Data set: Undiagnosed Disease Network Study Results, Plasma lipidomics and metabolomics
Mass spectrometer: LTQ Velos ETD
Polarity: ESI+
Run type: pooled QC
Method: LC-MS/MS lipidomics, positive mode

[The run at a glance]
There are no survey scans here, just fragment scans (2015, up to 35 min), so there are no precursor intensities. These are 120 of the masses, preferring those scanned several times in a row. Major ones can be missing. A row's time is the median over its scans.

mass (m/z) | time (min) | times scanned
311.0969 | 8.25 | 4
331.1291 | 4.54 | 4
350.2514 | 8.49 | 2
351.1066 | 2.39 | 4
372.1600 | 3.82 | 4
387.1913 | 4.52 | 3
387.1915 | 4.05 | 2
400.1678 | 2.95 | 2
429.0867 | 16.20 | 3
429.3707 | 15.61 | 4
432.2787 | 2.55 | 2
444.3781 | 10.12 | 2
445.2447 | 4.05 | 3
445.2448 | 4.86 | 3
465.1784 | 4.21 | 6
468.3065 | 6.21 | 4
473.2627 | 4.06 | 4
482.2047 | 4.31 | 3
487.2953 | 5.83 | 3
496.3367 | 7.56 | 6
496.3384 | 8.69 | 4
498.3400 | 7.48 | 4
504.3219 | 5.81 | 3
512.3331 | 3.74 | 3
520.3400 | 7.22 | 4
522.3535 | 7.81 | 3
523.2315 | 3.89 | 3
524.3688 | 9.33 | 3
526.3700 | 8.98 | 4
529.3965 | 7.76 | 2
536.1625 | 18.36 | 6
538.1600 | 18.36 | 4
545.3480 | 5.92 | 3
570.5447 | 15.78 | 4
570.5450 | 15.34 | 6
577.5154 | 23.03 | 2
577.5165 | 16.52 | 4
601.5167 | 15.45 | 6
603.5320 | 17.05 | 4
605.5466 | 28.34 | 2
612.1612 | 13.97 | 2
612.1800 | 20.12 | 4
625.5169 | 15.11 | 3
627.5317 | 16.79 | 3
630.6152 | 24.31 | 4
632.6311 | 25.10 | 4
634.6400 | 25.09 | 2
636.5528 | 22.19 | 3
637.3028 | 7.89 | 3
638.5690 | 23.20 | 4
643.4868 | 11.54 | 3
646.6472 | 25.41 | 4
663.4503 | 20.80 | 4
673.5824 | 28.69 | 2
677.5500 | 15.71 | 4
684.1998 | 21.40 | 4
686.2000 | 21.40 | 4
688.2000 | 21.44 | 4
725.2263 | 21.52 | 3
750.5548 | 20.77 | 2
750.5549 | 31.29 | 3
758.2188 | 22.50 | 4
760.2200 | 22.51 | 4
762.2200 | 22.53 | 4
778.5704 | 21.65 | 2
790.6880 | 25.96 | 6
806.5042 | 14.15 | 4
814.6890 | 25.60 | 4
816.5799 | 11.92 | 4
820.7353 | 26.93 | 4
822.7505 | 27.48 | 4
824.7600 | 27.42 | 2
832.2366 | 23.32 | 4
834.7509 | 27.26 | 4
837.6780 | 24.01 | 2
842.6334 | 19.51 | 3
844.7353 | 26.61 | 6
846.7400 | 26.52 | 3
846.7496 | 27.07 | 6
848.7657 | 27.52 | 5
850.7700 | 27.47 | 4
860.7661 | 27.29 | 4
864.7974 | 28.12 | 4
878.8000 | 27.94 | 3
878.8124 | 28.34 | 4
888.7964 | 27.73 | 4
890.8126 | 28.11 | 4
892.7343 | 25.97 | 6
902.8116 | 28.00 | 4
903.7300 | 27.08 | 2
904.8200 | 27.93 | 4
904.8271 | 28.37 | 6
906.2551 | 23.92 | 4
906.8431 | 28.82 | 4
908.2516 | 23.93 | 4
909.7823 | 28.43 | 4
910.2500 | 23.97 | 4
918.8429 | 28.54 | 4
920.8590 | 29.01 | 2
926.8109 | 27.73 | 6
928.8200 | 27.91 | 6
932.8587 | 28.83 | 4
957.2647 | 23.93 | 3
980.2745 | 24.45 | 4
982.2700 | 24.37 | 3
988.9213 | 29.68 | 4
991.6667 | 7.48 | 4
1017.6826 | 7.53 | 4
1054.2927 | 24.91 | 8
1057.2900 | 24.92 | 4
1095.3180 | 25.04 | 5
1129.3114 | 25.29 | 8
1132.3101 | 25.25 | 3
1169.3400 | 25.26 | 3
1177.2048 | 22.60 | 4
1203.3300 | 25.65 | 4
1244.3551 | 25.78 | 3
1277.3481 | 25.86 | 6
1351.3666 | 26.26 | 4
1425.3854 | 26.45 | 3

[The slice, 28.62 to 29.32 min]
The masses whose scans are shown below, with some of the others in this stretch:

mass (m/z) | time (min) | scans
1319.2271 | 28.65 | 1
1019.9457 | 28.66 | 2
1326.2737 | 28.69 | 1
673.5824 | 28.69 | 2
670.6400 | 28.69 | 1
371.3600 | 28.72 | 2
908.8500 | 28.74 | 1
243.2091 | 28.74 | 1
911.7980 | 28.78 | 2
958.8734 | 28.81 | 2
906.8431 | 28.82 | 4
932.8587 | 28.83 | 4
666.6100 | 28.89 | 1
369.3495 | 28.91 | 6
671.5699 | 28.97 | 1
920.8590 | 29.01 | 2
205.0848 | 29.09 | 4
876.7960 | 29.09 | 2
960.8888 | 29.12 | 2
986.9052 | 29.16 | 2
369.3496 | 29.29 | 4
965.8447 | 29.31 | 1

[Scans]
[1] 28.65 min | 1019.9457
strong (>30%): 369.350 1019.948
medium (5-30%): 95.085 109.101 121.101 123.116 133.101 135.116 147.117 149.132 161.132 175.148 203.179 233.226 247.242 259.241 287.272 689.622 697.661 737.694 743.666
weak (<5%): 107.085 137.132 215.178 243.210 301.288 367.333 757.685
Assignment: C72H123O2+; most likely C72H122O2 as [M+H]+. No structure assigned. This scan alone may not settle the call.
Annotated peaks: 1019.948: C72H123O2+ precursor; 757.685: C53H89O2+; 743.666: C52H87O2+; 737.694: C54H89+; 697.661: C51H85+; 689.622: C48H81O2+; 369.350: C27H45+; 301.288: C22H37+; 287.272: C21H35+; 259.241: C19H31+; 247.242: C18H31+; 243.210: C18H27+; 233.226: C17H29+; 215.178: C16H23+; 203.179: C15H23+; 175.148: C13H19+; 161.132: C12H17+; 149.132: C11H17+; 147.117: C11H15+; 137.132: C10H17+; 135.116: C10H15+; 133.101: C10H13+; 123.116: C9H15+; 121.101: C9H13+; 109.101: C8H13+; 107.085: C8H11+; 95.085: C7H11+
Structure candidates for C72H122O2 [M+H]+, most likely first: CC(C)CCCC(C)C1CCC2C3CC=C4CC(CCCCCCCCC=CCCCCCCCC(=O)OC5CCC6(C)C(=CCC7C6CCC6(C)C(C(C)CCCC(C)C)CCC76)C5)CCC4(C)C3CCC12C, p=0.25; other, p=0.75

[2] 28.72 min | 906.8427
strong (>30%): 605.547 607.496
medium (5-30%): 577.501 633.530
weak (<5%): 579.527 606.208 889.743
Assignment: C57H112NO6+; most likely C57H108O6 as [M+NH4]+. No structure assigned. Likely class: Glycerolipids.
Annotated peaks: 605.547: C39H73O4+

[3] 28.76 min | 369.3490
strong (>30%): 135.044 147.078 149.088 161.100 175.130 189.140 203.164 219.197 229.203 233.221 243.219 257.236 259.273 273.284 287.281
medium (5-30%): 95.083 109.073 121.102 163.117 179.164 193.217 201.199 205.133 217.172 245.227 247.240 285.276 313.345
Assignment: Ion formula C27H45+; adduct and structure open. This scan alone may not settle the call. Some main peaks are unassigned, so the spectrum may be mixed.

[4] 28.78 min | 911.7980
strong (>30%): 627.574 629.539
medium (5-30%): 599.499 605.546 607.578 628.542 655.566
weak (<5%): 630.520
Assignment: Elutes with scan 2, and the two masses fit one molecule, C57H108O6, as [M+NH4]+ there and [M+Na]+ here. The ion is then C57H108NaO6+.

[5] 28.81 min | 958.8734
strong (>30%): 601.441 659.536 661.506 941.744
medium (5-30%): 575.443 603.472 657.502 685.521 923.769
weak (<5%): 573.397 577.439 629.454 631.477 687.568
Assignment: Tentative composition C61H116NO6+. Some main peaks are unassigned, so the spectrum may be mixed.

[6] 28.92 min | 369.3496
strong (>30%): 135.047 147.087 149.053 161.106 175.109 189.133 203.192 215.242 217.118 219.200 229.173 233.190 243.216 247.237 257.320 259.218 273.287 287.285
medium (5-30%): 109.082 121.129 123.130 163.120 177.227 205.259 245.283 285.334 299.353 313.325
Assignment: Ion formula C27H45+; adduct and structure open. This scan alone may not settle the call. Some main peaks are unassigned, so the spectrum may be mixed.

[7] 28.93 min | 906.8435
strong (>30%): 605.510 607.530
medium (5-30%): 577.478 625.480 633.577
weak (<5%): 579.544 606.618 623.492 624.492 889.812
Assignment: Ion formula C57H112NO6+; adduct and structure open. This scan alone may not settle the call. Some main peaks are unassigned, so the spectrum may be mixed.

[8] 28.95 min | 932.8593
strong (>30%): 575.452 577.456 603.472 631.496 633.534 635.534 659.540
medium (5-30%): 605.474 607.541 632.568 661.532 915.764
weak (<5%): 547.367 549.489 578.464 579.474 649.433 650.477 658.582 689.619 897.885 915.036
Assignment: Tentative composition C59H114NO6+. Some main peaks are unassigned, so the spectrum may be mixed.

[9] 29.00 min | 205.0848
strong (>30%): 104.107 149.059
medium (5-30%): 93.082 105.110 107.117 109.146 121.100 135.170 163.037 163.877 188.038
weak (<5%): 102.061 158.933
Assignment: Tentative composition C12H13O3+.
Annotated peaks: 149.059: C9H9O2+

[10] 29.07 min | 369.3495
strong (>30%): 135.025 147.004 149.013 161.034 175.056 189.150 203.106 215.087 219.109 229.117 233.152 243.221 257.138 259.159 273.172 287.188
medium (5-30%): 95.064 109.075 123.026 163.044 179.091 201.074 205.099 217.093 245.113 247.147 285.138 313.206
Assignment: Ion formula C27H45+; adduct and structure open. This scan alone may not settle the call. Some main peaks are unassigned, so the spectrum may be mixed.

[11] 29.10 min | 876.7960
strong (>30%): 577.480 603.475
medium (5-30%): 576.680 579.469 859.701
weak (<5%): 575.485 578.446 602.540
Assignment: C55H106NO6+; most likely C55H102O6 as [M+NH4]+. No structure assigned.
Annotated peaks: 577.480: C36H65O5+

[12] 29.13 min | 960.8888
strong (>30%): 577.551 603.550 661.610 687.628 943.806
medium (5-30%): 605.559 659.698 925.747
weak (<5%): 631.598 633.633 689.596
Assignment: Tentative composition C61H118NO6+.

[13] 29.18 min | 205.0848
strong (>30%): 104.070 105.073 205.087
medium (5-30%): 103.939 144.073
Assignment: Tentative composition C12H13O3+. This scan alone may not settle the call.

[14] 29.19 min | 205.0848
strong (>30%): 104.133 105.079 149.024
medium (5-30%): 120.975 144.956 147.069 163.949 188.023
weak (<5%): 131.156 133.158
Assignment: Ion formula C12H13O3+; adduct and structure open. This scan alone may not settle the call. Some main peaks are unassigned, so the spectrum may be mixed.

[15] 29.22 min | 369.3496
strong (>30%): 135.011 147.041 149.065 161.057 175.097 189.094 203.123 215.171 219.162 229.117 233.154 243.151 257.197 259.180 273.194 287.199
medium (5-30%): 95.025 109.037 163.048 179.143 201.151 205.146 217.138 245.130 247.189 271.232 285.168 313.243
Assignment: Ion formula C27H45+; adduct and structure open. This scan alone may not settle the call. Some main peaks are unassigned, so the spectrum may be mixed.

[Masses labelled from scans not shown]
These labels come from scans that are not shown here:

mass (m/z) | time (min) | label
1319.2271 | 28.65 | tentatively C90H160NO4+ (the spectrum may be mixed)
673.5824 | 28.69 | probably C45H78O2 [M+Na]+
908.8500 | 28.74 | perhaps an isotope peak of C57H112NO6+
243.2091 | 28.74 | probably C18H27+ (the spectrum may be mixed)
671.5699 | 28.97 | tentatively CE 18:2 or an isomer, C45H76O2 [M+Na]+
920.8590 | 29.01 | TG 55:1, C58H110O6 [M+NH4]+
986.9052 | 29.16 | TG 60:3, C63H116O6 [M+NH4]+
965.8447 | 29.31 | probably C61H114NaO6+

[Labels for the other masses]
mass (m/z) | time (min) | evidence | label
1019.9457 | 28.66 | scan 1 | probably C72H122O2 [M+H]+
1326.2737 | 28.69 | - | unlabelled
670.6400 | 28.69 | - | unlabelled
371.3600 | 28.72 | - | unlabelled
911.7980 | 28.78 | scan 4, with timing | probably [M+Na]+ of the molecule that gives 906.8431 (C57H108O6)
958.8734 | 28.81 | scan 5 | tentatively C61H116NO6+ (the spectrum may be mixed)
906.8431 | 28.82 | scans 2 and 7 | probably C57H108O6 [M+NH4]+
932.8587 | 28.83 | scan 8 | tentatively C59H114NO6+ (the spectrum may be mixed)
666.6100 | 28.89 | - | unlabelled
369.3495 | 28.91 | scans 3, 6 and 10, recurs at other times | probably C27H45+ (the spectrum may be mixed) (perhaps background, or a peak's tail)
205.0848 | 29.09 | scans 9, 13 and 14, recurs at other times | tentatively C12H13O3+ (perhaps background, or a peak's tail)
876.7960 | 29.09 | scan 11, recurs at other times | probably C55H102O6 [M+NH4]+ (perhaps background, or a peak's tail)
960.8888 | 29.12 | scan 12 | tentatively C61H118NO6+
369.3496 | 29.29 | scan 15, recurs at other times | probably C27H45+ (the spectrum may be mixed) (perhaps background, or a peak's tail)

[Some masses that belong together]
- At 28.82 min, 2 masses probably come from one molecule, C57H108O6: 906.8431 [M+NH4]+ and 911.7980 [M+Na]+.